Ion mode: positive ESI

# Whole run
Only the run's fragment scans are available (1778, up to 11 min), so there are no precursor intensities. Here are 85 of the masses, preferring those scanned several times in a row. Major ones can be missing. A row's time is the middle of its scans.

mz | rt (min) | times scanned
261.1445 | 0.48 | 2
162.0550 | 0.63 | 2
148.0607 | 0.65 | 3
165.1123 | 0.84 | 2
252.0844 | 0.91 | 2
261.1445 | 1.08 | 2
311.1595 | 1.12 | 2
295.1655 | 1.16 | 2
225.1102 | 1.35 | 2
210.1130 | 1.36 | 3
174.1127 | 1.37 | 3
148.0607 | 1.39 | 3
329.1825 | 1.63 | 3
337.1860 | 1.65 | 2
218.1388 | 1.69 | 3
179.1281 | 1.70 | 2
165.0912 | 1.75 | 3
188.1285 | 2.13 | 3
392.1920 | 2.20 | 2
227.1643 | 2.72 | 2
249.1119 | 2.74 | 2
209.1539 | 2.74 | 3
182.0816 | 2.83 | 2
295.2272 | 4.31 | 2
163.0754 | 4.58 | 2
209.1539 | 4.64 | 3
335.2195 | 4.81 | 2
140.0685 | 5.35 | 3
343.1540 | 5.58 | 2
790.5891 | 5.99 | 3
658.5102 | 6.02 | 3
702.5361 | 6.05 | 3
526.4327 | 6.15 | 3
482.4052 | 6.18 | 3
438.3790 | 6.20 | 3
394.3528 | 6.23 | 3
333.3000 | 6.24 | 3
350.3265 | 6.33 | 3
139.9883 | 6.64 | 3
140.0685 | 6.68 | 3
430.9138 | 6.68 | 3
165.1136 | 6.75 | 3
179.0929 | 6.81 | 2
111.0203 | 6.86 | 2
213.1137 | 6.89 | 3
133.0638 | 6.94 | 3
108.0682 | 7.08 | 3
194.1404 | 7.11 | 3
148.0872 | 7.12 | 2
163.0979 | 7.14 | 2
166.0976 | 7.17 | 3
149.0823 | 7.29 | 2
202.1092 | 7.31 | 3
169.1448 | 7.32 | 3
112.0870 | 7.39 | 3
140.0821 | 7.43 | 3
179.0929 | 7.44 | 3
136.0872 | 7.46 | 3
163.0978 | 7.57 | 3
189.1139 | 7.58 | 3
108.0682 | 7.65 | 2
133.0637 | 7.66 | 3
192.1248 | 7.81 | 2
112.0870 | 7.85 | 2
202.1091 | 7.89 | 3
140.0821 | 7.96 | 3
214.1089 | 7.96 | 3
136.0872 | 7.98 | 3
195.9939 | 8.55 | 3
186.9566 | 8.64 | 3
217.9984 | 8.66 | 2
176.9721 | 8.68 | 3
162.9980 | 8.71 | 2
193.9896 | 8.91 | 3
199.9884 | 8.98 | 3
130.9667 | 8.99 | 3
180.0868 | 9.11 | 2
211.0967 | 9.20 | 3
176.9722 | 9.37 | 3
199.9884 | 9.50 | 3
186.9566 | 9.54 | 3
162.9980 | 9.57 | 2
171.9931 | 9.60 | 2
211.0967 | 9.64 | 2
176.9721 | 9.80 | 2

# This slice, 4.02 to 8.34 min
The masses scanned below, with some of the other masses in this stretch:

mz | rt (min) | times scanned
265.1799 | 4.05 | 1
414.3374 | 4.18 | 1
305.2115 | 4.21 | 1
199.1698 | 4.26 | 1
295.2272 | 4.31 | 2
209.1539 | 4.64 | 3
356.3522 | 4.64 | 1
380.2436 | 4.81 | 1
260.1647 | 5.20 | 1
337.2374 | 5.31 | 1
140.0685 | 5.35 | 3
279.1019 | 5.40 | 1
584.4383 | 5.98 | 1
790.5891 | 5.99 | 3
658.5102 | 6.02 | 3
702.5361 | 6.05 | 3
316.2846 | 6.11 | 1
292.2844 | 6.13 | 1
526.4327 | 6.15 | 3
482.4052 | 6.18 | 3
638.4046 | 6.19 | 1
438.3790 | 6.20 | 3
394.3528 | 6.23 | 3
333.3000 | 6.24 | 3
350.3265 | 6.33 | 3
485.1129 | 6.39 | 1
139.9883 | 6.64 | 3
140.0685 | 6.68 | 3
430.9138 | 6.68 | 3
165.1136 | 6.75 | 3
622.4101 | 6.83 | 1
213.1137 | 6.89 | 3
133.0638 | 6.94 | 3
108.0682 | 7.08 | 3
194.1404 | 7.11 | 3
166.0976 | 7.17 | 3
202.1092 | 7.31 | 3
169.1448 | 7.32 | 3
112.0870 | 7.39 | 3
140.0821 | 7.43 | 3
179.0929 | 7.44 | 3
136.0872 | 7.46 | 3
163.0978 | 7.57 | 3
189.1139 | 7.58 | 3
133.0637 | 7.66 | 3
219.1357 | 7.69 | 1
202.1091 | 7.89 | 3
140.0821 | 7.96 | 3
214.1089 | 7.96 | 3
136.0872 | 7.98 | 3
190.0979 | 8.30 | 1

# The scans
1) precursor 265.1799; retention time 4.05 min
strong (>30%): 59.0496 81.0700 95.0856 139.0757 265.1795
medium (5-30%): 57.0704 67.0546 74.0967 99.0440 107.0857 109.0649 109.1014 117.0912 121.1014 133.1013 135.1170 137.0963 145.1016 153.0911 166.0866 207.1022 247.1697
Precursor ion composition C16H25O3+; no structure assigned.
Annotated peaks: 57.0704: C4H9+ | 59.0496: C3H7O+ | 67.0546: C5H7+ | 81.0700: C6H9+ | 95.0856: C7H11+ | 99.0440: C5H7O2+ | 107.0857: C8H11+ | 109.0649: C7H9O+ | 109.1014: C8H13+ | 117.0912: C6H13O2+ | 121.1014: C9H13+ | 133.1013: C10H13+ | 135.1170: C10H15+ | 137.0963: C9H13O+ | 139.0757: C8H11O2+ | 145.1016: C11H13+ | 153.0911: C9H13O2+ | 207.1022: C12H15O3+ (loss of C4H10) | 247.1697: C16H23O2+ (loss of H2O) | 265.1795: C16H25O3+ (precursor)

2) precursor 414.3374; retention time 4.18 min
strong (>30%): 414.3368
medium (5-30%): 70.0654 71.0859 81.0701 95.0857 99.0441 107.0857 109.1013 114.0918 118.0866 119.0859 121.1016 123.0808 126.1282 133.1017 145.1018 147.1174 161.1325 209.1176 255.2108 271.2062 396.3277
[M+H]+ of C27H43NO2; best candidate, uncertain: Solasodine, CC1CCC2(NC1)OC1CC3C4CC=C5CC(O)CCC5(C)C4CCC3(C)C1C2C.
Annotated peaks: 70.0654: C4H8N+ | 71.0859: C5H11+ | 81.0701: C6H9+ | 95.0857: C7H11+ | 99.0441: C5H7O2+ | 107.0857: C8H11+ | 109.1013: C8H13+ | 114.0918: C6H12NO+ | 118.0866: C5H12NO2+ | 119.0859: C9H11+ | 121.1016: C9H13+ | 123.0808: C8H11O+ | 126.1282: C8H16N+ | 133.1017: C10H13+ | 145.1018: C11H13+ | 147.1174: C11H15+ | 161.1325: C12H17+ | 255.2108: C19H27+ | 271.2062: C19H27O+ | 396.3277: C27H42NO+ (loss of H2O) | 414.3368: C27H44NO2+ (precursor)
Chance of each structure for C27H43NO2 [M+H]+: Solasodine, CC1CCC2(NC1)OC1CC3C4CC=C5CC(O)CCC5(C)C4CCC3(C)C1C2C (63%) | CC1CCC2(NC1)OC1CC3C4CCC5CCC=C(O)C5(C)C4CCC3(C)C1C2C (13%) | not listed (24%)

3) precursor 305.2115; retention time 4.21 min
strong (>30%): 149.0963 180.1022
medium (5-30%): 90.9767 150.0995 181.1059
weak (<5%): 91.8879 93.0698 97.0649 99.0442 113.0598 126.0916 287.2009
C19H29O3+; most likely C19H28O3 as [M+H]+. No structure assigned.
Annotated peaks: 113.0598: C6H9O2+ | 149.0963: C10H13O+
Chance of each structure for C19H28O3 [M+H]+: Cc1cc(C)c2c(c1C)OC(C)(CCCC(C)C(=O)O)CC2 (in silico) (15%) | not listed (85%)

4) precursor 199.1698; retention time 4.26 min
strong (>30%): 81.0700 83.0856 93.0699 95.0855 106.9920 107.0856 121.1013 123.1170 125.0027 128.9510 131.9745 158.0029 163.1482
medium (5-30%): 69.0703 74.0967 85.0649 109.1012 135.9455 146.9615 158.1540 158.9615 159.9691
C12H23O2+; most likely C12H22O2 as [M+H]+. No structure assigned.
Annotated peaks: 69.0703: C5H9+ | 81.0700: C6H9+ | 83.0856: C6H11+ | 85.0649: C5H9O+ | 93.0699: C7H9+ | 95.0855: C7H11+ | 107.0856: C8H11+ | 109.1012: C8H13+ (loss of C4H10O2) | 121.1013: C9H13+ | 123.1170: C9H15+ (loss of C3H8O2) | 163.1482: C12H19+ (loss of 2 H2O)

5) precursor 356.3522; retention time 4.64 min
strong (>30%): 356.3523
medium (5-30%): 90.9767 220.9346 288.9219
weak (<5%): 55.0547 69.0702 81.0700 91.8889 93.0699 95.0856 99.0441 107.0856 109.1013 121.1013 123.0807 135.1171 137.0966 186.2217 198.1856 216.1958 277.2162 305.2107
C22H46NO2+; most likely C22H46NO2 as [M]+. No structure assigned.

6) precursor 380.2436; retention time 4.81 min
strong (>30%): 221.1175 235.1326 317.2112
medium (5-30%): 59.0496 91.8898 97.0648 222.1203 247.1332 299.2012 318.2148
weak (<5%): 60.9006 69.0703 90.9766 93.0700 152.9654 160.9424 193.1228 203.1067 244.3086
C21H34NO5+; most likely C21H30O5 as [M+NH4]+. No structure assigned.
Annotated peaks: 59.0496: C3H7O+ | 69.0703: C5H9+ | 93.0700: C7H9+ | 97.0648: C6H9O+ | 193.1228: C12H17O2+ | 203.1067: C13H15O2+ | 221.1175: C13H17O3+ | 235.1326: C14H19O3+ | 247.1332: C15H19O3+ | 299.2012: C20H27O2+ | 317.2112: C20H29O3+ (loss of CH5NO2)

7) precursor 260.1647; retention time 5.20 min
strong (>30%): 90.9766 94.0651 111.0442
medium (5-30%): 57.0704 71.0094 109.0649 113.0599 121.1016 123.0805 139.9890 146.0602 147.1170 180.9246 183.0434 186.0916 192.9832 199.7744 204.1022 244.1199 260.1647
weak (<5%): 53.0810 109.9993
Ion formula C16H22NO2+; adduct and structure open.
Annotated peaks: 57.0704: C4H9+ | 94.0651: C6H8N+ | 109.0649: C7H9O+ | 111.0442: C6H7O2+ | 113.0599: C6H9O2+ | 121.1016: C9H13+ | 123.0805: C8H11O+ | 146.0602: C9H8NO+ | 147.1170: C11H15+ | 186.0916: C12H12NO+ (loss of C4H10O) | 204.1022: C12H14NO2+ (loss of C4H8) | 260.1647: C16H22NO2+ (precursor)

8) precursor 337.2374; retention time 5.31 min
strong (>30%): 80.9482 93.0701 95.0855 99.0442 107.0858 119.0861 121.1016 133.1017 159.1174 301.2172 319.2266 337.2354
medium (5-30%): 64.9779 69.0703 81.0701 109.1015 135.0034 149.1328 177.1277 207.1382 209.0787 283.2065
Ion formula C20H33O4+; adduct and structure open.
Annotated peaks: 69.0703: C5H9+ | 81.0701: C6H9+ | 93.0701: C7H9+ | 95.0855: C7H11+ | 99.0442: C5H7O2+ | 107.0858: C8H11+ | 109.1015: C8H13+ | 119.0861: C9H11+ | 121.1016: C9H13+ | 133.1017: C10H13+ | 149.1328: C11H17+ | 159.1174: C12H15+ | 177.1277: C12H17O+ | 207.1382: C13H19O2+ | 283.2065: C20H27O+ (loss of 3 H2O) | 301.2172: C20H29O2+ (loss of 2 H2O) | 319.2266: C20H31O3+ (loss of H2O) | 337.2354: C20H33O4+ (precursor)

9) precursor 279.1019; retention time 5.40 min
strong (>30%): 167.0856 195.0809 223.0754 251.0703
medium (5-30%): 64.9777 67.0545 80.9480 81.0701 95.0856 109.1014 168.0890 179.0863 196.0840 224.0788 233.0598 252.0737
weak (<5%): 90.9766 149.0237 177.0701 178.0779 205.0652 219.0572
Ion formula probably C18H15O3+.
Annotated peaks: 67.0545: C5H7+ | 81.0701: C6H9+ | 149.0237: C8H5O3+ | 167.0856: C13H11+ | 177.0701: C14H9+ | 179.0863: C14H11+ | 195.0809: C14H11O+ (loss of C4H4O2) | 205.0652: C15H9O+ (loss of C3H6O2) | 223.0754: C15H11O2+ (loss of C3H4O) | 233.0598: C16H9O2+ (loss of C2H6O) | 251.0703: C16H11O3+ (loss of C2H4)

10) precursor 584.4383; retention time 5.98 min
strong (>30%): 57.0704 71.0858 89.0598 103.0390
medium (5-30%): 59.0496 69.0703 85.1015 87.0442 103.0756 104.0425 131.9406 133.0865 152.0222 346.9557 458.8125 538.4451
[M+NH4]+ of C29H58O10; a weak lead is CCCCCCCCCCCCCOCCOCCOCCOCCOCCOCCOCCOCC(=O)O or something close to it.
Annotated peaks: 57.0704: C4H9+ | 59.0496: C3H7O+ | 69.0703: C5H9+ | 71.0858: C5H11+ | 85.1015: C6H13+ | 87.0442: C4H7O2+ | 89.0598: C4H9O2+ | 103.0390: C4H7O3+ | 103.0756: C5H11O2+ | 133.0865: C6H13O3+
Chance of each structure for C29H58O10 [M+NH4]+: CCCCCCCCCCCCCOCCOCCOCCOCCOCCOCCOCCOCC(=O)O (41%) | CCCCCCCCCCCCOCCOCCOCCOCCOCCOCCOCCOCC(=O)OC (5%) | CCCCCCCCCOCCOCCOCCOCCOCCOCCOCCOCC(=O)OC(C)(C)C (in silico) (4%) | not listed (50%)

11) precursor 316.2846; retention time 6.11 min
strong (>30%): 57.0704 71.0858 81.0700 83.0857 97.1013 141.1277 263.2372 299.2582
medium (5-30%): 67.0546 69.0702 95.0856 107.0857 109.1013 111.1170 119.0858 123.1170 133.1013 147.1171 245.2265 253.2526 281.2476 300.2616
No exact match. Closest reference: Nephromopsic acid, CCCCCCCCCCCCCC1OC(=O)C(C)C1C(=O)O ([M+NH4]+ 344.2795), shifted by -27.9949 (-CO). Formula C18H34O3, [M+NH4]+. Treat the relationship as a lead only.
Annotated peaks: 57.0704: C4H9+ | 67.0546: C5H7+ | 69.0702: C5H9+ | 71.0858: C5H11+ | 81.0700: C6H9+ | 83.0857: C6H11+ | 95.0856: C7H11+ | 97.1013: C7H13+ | 107.0857: C8H11+ | 109.1013: C8H13+ | 111.1170: C8H15+ | 119.0858: C9H11+ | 123.1170: C9H15+ | 133.1013: C10H13+ | 147.1171: C11H15+ | 245.2265: C18H29+ | 253.2526: C17H33O+ (loss of CH5NO2) | 263.2372: C18H31O+ (loss of 2 H2O + NH3) | 281.2476: C18H33O2+ (loss of H2O + NH3) | 299.2582: C18H35O3+ (loss of NH3)

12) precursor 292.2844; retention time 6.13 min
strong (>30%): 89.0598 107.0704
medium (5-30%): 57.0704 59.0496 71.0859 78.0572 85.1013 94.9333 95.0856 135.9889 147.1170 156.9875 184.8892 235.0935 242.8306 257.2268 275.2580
Ion formula C16H38NO3+; adduct and structure open.
Annotated peaks: 57.0704: C4H9+ | 59.0496: C3H7O+ | 71.0859: C5H11+ | 85.1013: C6H13+ | 95.0856: C7H11+ | 107.0704: C4H11O3+ | 275.2580: C16H35O3+ (loss of NH3)

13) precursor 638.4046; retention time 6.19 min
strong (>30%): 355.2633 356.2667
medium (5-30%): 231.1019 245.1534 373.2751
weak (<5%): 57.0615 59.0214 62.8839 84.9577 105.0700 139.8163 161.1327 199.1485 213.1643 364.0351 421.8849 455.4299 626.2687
C38H56NO7+; most likely C38H52O7 as [M+NH4]+. No structure assigned.
Annotated peaks: 161.1327: C12H17+ | 199.1485: C15H19+ | 213.1643: C16H21+ | 231.1019: C14H15O3+ | 245.1534: C16H21O2+ | 355.2633: C24H35O2+ | 373.2751: C24H37O3+
Chance of each structure for C38H52O7 [M+NH4]+: COc1ccc2cc(C(C)C(=O)OC3CCC4(C)C(C3)CC(O)C3C4CC(O)C4(C)C(C(C)CCC(=O)O)CCC34)ccc2c1 (in silico) (19%) | not listed (81%)

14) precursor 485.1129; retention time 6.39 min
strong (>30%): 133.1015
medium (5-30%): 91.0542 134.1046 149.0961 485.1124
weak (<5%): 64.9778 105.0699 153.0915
Ion formula C23H21F3N2NaO3S+; adduct and structure open. Another ion of the same compound would help confirm this.
Annotated peaks: 91.0542: C7H7+ | 133.1015: C10H13+ | 149.0961: C10H13O+ | 485.1124: C23H21F3N2NaO3S+ (precursor)

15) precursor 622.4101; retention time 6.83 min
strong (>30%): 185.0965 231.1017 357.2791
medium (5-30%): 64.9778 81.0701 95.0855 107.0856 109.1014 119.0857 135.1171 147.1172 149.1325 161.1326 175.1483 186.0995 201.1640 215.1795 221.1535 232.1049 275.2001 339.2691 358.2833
C38H56NO6+; most likely C38H52O6 as [M+NH4]+. No structure assigned.
Annotated peaks: 81.0701: C6H9+ | 95.0855: C7H11+ | 107.0856: C8H11+ | 109.1014: C8H13+ | 119.0857: C9H11+ | 135.1171: C10H15+ | 147.1172: C11H15+ | 149.1325: C11H17+ | 161.1326: C12H17+ | 175.1483: C13H19+ | 185.0965: C13H13O+ | 201.1640: C15H21+ | 215.1795: C16H23+ | 221.1535: C14H21O2+ | 231.1017: C14H15O3+ | 275.2001: C18H27O2+ | 339.2691: C24H35O+ | 357.2791: C24H37O2+
Chance of each structure for C38H52O6 [M+NH4]+: COc1ccc2cc(C(C)C(=O)OC3CCC4(C)C(C3)CC(O)C3C4CCC4(C)C(C(C)CCC(=O)O)CCC34)ccc2c1 (in silico) (9%) | COc1ccc2cc(C(C)C(=O)OC3CCC4(C)C(CCC5C4CC(O)C4(C)C(C(C)CCC(=O)O)CCC54)C3)ccc2c1 (in silico) (3%) | not listed (88%)

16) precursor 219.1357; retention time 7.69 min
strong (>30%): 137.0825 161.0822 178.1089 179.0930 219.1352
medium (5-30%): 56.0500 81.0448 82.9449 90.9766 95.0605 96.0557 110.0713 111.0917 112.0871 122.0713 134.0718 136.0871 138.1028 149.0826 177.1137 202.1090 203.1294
Ion formula C10H15N6+; adduct and structure open.
Annotated peaks: 56.0500: C3H6N+ | 81.0448: C4H5N2+ | 95.0605: C5H7N2+ | 96.0557: C4H6N3+ | 110.0713: C5H8N3+ | 111.0917: C6H11N2+ | 112.0871: C5H10N3+ | 122.0713: C6H8N3+ (loss of C4H7N3) | 134.0718: C7H8N3+ (loss of C3H7N3) | 136.0871: C7H10N3+ (loss of C3H5N3) | 137.0825: C6H9N4+ (loss of C4H6N2) | 138.1028: C7H12N3+ (loss of C3H3N3) | 149.0826: C7H9N4+ (loss of C3H6N2) | 161.0822: C8H9N4+ (loss of C2H6N2) | 178.1089: C8H12N5+ (loss of C2H3N) | 202.1090: C10H12N5+ (loss of NH3) | 219.1352: C10H15N6+ (precursor)

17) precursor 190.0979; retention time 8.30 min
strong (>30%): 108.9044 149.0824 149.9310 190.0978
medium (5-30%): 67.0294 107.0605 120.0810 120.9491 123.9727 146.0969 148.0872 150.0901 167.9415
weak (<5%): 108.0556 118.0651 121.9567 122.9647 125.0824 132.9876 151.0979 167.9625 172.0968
Likely inorganic or metal-containing ion. A better scan would help confirm this.

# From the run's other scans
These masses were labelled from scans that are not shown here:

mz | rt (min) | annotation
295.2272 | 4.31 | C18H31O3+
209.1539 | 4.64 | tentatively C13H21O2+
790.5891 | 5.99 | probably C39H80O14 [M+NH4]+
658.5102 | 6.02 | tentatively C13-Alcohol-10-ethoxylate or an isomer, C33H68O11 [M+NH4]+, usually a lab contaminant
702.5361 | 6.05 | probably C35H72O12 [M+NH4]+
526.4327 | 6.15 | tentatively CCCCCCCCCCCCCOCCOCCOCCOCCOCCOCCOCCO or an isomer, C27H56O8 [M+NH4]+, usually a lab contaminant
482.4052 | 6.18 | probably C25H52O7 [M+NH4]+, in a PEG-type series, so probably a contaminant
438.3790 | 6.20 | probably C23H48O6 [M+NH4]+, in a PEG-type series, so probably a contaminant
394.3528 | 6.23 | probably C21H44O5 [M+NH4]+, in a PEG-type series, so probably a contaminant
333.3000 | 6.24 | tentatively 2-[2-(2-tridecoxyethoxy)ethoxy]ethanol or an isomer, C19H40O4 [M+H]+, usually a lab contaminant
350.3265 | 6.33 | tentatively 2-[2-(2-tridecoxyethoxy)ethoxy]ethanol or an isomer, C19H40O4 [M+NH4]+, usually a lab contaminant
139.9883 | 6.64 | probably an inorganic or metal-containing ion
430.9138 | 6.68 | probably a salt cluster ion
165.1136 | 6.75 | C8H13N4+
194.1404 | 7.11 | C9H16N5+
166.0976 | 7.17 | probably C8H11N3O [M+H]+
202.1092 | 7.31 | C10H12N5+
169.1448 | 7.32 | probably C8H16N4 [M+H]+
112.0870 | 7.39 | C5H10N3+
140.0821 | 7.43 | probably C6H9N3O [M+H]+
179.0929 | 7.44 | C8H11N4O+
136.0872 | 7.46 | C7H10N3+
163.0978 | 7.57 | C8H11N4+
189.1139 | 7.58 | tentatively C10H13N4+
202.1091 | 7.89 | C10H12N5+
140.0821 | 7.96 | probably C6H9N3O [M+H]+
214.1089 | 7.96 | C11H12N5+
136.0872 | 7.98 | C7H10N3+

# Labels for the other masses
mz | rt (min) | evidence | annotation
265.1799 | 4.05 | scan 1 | C16H25O3+
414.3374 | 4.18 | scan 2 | tentatively Solasodine, C27H43NO2 [M+H]+
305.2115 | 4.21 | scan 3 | probably C19H28O3 [M+H]+
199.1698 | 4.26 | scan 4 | probably C12H22O2 [M+H]+
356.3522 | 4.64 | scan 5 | probably C22H46NO2 [M]+
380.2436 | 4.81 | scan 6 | probably C21H30O5 [M+NH4]+
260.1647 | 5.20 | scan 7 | C16H22NO2+
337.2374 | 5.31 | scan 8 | C20H33O4+
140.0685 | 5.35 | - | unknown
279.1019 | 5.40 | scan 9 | tentatively C18H15O3+
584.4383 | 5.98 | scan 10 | tentatively CCCCCCCCCCCCCOCCOCCOCCOCCOCCOCCOCCOCC(=O)O or an isomer, C29H58O10 [M+NH4]+, usually a lab contaminant
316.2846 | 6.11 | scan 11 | probably C18H34O3 [M+NH4]+
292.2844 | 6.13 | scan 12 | C16H38NO3+, in a PEG-type series, so probably a contaminant
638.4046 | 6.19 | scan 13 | probably C38H52O7 [M+NH4]+
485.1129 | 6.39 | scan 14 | probably C23H21F3N2NaO3S+
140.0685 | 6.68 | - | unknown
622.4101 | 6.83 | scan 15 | probably C38H52O6 [M+NH4]+
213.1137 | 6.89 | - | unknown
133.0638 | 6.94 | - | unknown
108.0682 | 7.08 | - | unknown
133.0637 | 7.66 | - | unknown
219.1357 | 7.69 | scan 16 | C10H15N6+
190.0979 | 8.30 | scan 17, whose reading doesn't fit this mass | unknown